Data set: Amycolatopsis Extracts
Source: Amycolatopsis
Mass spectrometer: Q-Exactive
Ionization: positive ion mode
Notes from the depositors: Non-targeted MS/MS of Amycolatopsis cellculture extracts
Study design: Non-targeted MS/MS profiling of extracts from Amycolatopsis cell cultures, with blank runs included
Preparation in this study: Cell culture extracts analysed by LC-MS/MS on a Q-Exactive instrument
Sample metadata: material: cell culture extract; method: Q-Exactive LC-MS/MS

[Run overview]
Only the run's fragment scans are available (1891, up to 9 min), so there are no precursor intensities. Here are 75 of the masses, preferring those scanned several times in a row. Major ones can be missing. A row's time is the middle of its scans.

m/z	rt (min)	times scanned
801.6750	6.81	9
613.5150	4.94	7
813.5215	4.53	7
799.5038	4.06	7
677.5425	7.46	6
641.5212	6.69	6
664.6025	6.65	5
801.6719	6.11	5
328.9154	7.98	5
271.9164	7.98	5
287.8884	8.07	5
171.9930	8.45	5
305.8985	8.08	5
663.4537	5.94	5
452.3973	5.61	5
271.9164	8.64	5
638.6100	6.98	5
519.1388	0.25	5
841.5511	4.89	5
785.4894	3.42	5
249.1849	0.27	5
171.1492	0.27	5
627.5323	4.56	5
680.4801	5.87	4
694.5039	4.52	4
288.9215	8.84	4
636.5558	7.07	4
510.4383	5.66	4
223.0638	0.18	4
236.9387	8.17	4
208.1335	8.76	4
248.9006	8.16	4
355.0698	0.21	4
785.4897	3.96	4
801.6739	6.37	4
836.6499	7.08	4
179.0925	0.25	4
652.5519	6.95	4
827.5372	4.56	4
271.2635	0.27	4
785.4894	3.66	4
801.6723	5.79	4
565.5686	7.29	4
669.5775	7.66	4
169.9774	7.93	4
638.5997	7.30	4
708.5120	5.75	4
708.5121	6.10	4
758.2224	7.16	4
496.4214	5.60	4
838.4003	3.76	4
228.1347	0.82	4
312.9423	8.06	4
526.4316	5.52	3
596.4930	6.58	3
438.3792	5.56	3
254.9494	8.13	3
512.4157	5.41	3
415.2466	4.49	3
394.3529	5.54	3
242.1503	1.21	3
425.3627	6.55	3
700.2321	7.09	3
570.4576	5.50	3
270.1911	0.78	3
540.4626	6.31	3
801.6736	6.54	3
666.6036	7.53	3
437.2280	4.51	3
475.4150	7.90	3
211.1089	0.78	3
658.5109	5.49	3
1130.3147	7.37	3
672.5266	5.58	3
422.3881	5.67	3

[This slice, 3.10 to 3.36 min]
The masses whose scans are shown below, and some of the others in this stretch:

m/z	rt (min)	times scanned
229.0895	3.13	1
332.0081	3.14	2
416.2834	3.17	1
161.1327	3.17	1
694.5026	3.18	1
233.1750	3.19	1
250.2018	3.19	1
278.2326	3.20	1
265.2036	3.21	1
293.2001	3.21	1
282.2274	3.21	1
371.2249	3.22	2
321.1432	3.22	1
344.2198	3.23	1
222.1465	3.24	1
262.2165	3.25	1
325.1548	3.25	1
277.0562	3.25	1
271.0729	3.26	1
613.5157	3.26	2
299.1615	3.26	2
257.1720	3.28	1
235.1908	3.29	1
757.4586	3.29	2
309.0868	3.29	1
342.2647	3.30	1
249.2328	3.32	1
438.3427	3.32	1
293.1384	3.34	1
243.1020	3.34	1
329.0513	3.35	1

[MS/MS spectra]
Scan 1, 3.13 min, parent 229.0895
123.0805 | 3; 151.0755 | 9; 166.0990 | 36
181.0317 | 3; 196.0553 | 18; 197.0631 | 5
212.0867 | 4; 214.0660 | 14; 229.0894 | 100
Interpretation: Ion C11H17O3S+, likely [M+H]+ of C11H16O3S; structure open. Estimated probability 0.92. Likely class: Benzene and substituted derivatives.
Peak assignments:
  123.0805 C8H11O+ (C3H6O2S lost)
  151.0755 C9H11O2+ (C2H6OS lost)
  166.0990 C10H14O2+•
  181.0317 C9H9O2S+
  196.0553 C10H12O2S+•
  197.0631 C10H13O2S+ (CH4O lost)
  212.0867 C11H16O2S+•
  214.0660 C10H14O3S+•
  229.0894 precursor

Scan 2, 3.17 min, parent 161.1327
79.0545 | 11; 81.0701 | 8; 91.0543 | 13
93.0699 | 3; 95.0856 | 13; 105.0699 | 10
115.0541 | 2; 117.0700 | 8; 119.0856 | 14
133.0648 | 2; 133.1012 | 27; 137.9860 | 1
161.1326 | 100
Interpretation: The ion is C12H17+. Estimated probability 0.99.
Peak assignments:
  79.0545 C6H7+ (C6H10 lost)
  81.0701 C6H9+ (C6H8 lost)
  91.0543 C7H7+ (C5H10 lost)
  93.0699 C7H9+ (C5H8 lost)
  95.0856 C7H11+ (C5H6 lost)
  105.0699 C8H9+ (C4H8 lost)
  117.0700 C9H9+ (C3H8 lost)
  119.0856 C9H11+ (C3H6 lost)
  133.1012 C10H13+ (C2H4 lost)
  161.1326 precursor

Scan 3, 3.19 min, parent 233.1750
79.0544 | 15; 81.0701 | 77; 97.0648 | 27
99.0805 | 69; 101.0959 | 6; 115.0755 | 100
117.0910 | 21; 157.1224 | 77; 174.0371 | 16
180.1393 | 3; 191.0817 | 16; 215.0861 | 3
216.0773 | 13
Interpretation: The ion is C12H25O4+. Estimated probability 0.99.
Peak assignments:
  79.0544 C6H7+
  81.0701 C6H9+
  97.0648 C6H9O+
  99.0805 C6H11O+ (C6H14O3 lost)
  101.0959 C6H13O+ (C6H12O3 lost)
  115.0755 C6H11O2+ (C6H14O2 lost)
  117.0910 C6H13O2+ (C6H12O2 lost)
  157.1224 C9H17O2+ (C3H8O2 lost)

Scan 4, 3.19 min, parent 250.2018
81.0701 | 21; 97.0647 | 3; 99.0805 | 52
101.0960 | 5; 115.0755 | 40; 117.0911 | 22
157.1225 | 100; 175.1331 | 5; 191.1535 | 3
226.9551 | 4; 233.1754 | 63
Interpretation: Ion C12H28NO4+, likely [M+NH4]+ of C12H24O4; structure open. Estimated probability 0.97.
Peak assignments:
  81.0701 C6H9+
  99.0805 C6H11O+
  101.0960 C6H13O+ (C6H15NO3 lost)
  115.0755 C6H11O2+
  117.0911 C6H13O2+ (C6H15NO2 lost)
  157.1225 C9H17O2+
  175.1331 C9H19O3+ (C3H9NO lost)
  233.1754 C12H25O4+ (NH3 lost)

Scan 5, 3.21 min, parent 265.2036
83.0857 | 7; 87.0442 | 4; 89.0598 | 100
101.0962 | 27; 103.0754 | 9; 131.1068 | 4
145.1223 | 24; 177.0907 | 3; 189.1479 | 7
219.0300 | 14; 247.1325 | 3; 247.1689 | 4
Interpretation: Fragments with one fitting formula: 101.0962 C6H13O+. No confident formula. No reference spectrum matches.

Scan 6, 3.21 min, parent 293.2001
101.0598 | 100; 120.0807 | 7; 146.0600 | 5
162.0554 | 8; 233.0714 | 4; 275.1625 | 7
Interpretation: Fragments with one fitting formula: 120.0807 C8H10N+, 101.0598 C5H9O2+. No confident formula. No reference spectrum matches.

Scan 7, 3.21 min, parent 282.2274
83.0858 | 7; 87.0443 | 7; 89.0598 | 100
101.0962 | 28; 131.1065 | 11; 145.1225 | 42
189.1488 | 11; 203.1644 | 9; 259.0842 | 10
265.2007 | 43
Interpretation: Ion C13H32NO5+, likely [M+NH4]+ of C13H28O5; structure open. Estimated probability 0.96. Likely class: Organooxygen compounds.
Peak assignments:
  83.0858 C6H11+
  87.0443 C4H7O2+
  89.0598 C4H9O2+
  101.0962 C6H13O+
  131.1065 C7H15O2+
  145.1225 C8H17O2+
  189.1488 C10H21O3+
  203.1644 C11H23O3+
  265.2007 C13H29O5+ (NH3 lost)
Ranked candidates for C13H28O5 [M+NH4]+:
  1-[2-[2-(2-butoxyethoxy)ethoxy]ethoxy]propan-2-ol, CCCCOCCOCCOCCOCC(C)O: 18%
  3-[2-[2-(2-butoxyethoxy)ethoxy]ethoxy]propan-1-ol, CCCCOCCOCCOCCOCCCO (in silico): 5%
  none of these: 77%

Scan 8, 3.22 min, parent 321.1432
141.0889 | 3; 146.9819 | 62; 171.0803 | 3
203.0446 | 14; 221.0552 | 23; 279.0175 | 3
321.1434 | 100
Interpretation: [M+Na]+ of C12H27O6P, probably Bis(2-butoxyethyl) hydrogen phosphate, CCCCOCCOP(=O)(O)OCCOCCCC. Estimated probability 0.83. Likely class: Organic phosphoric acids and derivatives.
Peak assignments:
  141.0889 C6H14NaO2+ (C6H13O4P lost)
  146.9819 C2H5NaO4P+ (C10H22O2 lost)
  203.0446 C6H13NaO4P+ (C6H14O2 lost)
  221.0552 C6H15NaO5P+ (C6H12O lost)
  321.1434 precursor
Ranked candidates for C12H27O6P [M+Na]+:
  Bis(2-butoxyethyl) hydrogen phosphate, CCCCOCCOP(=O)(O)OCCOCCCC: 83%
  none of these: 17%

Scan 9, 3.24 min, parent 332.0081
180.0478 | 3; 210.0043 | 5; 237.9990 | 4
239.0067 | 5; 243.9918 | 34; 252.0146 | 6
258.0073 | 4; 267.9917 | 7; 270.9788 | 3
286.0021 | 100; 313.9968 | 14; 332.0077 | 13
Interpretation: Ion C12H14NO4S3+, likely [M+H]+ of C12H13NO4S3; structure open. Estimated probability 0.92. Likely class: Benzothiazines.
Peak assignments:
  210.0043 C9H8NOS2+ (C3H6O3S lost)
  237.9990 C10H8NO2S2+ (C2H6O2S lost)
  243.9918 C9H10NOS3+ (C3H4O3 lost)
  252.0146 C11H10NO2S2+ (CH4O2S lost)
  258.0073 C10H12NOS3+ (C2H2O3 lost)
  267.9917 C11H10NOS3+ (CH2O2 + H2O lost)
  286.0021 C11H12NO2S3+ (CH2O2 lost)
  313.9968 C12H12NO3S3+ (H2O lost)
  332.0077 precursor

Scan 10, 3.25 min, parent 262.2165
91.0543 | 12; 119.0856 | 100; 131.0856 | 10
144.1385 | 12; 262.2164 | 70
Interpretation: The ion is C17H28NO+. Estimated probability 0.91.
Peak assignments:
  91.0543 C7H7+ (C10H21NO lost)
  119.0856 C9H11+ (C8H17NO lost)
  131.0856 C10H11+ (C7H17NO lost)
  144.1385 C8H18NO+ (C9H10 lost)
  262.2164 precursor

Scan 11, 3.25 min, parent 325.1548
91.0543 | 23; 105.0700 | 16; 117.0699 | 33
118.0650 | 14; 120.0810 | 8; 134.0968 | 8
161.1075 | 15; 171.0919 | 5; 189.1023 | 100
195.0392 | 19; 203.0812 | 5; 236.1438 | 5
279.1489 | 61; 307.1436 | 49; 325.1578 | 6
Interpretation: Ion C19H21N2O3+, likely [M+H]+ of C19H20N2O3; structure open. Estimated probability 0.97.
Peak assignments:
  91.0543 C7H7+
  105.0700 C8H9+
  117.0699 C9H9+
  118.0650 C8H8N+
  120.0810 C8H10N+
  134.0968 C9H12N+ (C10H9NO3 lost)
  161.1075 C10H13N2+ (C9H8O3 lost)
  171.0919 C11H11N2+ (C8H10O3 lost)
  189.1023 C11H13N2O+ (C8H8O2 lost)
  203.0812 C11H11N2O2+ (C8H10O lost)
  236.1438 C17H18N+ (C2H3NO3 lost)
  279.1489 C18H19N2O+ (CH2O2 lost)
  307.1436 C19H19N2O2+ (H2O lost)
  325.1578 precursor

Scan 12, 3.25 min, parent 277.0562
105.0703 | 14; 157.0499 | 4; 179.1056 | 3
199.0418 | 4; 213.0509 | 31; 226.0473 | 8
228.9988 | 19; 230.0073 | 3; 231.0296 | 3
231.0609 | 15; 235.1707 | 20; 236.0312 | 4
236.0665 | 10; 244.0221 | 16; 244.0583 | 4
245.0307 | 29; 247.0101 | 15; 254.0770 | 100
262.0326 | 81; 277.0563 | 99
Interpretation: Neutral losses: CH4O to 245.0307. No confident formula. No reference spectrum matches.

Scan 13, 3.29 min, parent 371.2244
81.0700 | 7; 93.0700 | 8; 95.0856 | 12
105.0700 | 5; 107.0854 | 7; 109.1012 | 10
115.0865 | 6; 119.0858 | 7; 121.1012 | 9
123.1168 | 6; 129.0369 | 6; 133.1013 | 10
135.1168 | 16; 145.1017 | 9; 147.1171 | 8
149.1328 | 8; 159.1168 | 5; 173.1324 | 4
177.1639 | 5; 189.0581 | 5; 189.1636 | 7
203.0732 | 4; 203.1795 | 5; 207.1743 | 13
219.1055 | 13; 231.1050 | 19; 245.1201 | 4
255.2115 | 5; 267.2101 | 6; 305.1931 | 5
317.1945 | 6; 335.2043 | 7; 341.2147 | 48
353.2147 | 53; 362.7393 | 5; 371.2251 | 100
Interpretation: Ion formula probably C20H35O4S+. Estimated probability 0.63.
Peak assignments:
  81.0700 C6H9+
  93.0700 C7H9+
  95.0856 C7H11+
  105.0700 C8H9+
  107.0854 C8H11+
  109.1012 C8H13+
  119.0858 C9H11+
  121.1012 C9H13+
  123.1168 C9H15+
  129.0369 C6H9OS+
  133.1013 C10H13+
  135.1168 C10H15+
  145.1017 C11H13+
  147.1171 C11H15+
  149.1328 C11H17+
  159.1168 C12H15+
  173.1324 C13H17+
  177.1639 C13H21+ (C7H14O4S lost)
  189.0581 C8H13O3S+ (C12H22O lost)
  189.1636 C14H21+ (C6H14O4S lost)
  203.0732 C9H15O3S+ (C11H20O lost)
  203.1795 C15H23+ (C5H12O4S lost)
  207.1743 C14H23O+ (C6H12O3S lost)
  219.1055 C10H19O3S+ (C10H16O lost)
  231.1050 C11H19O3S+ (C9H16O lost)
  245.1201 C12H21O3S+ (C8H14O lost)
  255.2115 C19H27+
  267.2101 C20H27+
  305.1931 C19H29OS+
  317.1945 C20H29OS+ (3 H2O lost)
  335.2043 C20H31O2S+ (2 H2O lost)
  341.2147 C19H33O3S+ (CH2O lost)
  353.2147 C20H33O3S+ (H2O lost)
  371.2251 precursor

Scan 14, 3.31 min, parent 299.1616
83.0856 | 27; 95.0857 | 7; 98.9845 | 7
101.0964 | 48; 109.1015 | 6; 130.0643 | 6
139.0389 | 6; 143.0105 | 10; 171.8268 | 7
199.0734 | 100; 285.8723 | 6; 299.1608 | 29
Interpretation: Appears at about the same time as scan 8, and the two masses fit one molecule, C12H27O6P, as [M+Na]+ there and [M+H]+ here. Likely Bis(2-butoxyethyl) hydrogen phosphate, CCCCOCCOP(=O)(O)OCCOCCCC or a close isomer (C12H27O6P, [M+H]+). Estimated probability 0.82. Likely class: Organic phosphoric acids and derivatives.
Peak assignments:
  83.0856 C6H11+
  95.0857 C7H11+
  98.9845 H4O4P+
  101.0964 C6H13O+ (C6H15O5P lost)
  109.1015 C8H13+
  139.0389 C7H7O3+
  143.0105 C2H8O5P+ (C10H20O lost)
  199.0734 C6H16O5P+ (C6H12O lost)
  299.1608 precursor
Ranked candidates for C12H27O6P [M+H]+:
  Bis(2-butoxyethyl) hydrogen phosphate, CCCCOCCOP(=O)(O)OCCOCCCC: 40%
  none of these: 60%

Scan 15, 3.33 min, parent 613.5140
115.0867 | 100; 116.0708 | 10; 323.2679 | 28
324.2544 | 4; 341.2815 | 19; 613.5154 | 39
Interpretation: Ion C35H69N2O6+, likely [M+H]+ of C35H68N2O6; structure open. Estimated probability 0.99. Likely class: Carboxylic acids and derivatives.
Peak assignments:
  115.0867 C5H11N2O+
  116.0708 C5H10NO2+
  323.2679 C19H35N2O2+
  324.2544 C19H34NO3+
  341.2815 C19H37N2O3+
  613.5154 precursor
Ranked candidates for C35H68N2O6 [M+H]+:
  CCCCCCCCCCCCCC(O)CC(=O)OC(CCCCCCCCCCC)CC(=O)NC(CCCN)C(=O)O (in silico): 20%
  none of these: 80%

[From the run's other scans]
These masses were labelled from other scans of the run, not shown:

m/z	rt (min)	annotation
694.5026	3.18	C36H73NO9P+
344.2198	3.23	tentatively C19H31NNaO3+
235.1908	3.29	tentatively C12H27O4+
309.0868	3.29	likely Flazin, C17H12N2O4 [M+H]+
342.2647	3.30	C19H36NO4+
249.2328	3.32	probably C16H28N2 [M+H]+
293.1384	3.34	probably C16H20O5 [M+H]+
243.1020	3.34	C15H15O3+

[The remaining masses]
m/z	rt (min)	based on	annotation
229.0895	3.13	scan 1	probably C11H16O3S [M+H]+
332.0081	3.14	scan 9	probably C12H13NO4S3 [M+H]+
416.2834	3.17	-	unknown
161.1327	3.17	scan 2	C12H17+
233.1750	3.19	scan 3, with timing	probably [M+H]+ of the molecule that gives 250.2018 (C12H24O4)
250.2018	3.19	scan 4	probably C12H24O4 [M+NH4]+
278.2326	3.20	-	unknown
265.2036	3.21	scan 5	unknown
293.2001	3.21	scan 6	unknown
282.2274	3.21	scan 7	probably C13H28O5 [M+NH4]+
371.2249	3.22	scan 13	tentatively C20H35O4S+
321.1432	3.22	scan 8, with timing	probably [M+Na]+ of the molecule that gives 299.1615 (likely Bis(2-butoxyethyl) hydrogen phosphate or an isomer), usually a lab contaminant
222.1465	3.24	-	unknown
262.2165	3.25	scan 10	C17H28NO+
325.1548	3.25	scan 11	probably C19H20N2O3 [M+H]+
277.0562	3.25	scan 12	unknown
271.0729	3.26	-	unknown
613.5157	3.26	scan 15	probably C35H68N2O6 [M+H]+
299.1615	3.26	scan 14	likely Bis(2-butoxyethyl) hydrogen phosphate or an isomer, C12H27O6P [M+H]+, usually a lab contaminant
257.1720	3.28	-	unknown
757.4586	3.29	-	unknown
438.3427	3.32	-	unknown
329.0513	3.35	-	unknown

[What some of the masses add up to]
- At 3.19 min, 2 masses probably come from one molecule, C12H24O4: 250.2018 [M+NH4]+ and 233.1750 [M+H]+.
- At 3.26 min, 2 masses probably come from one molecule, likely Bis(2-butoxyethyl) hydrogen phosphate or an isomer (C12H27O6P), usually a lab contaminant: 299.1615 [M+H]+ and 321.1432 [M+Na]+.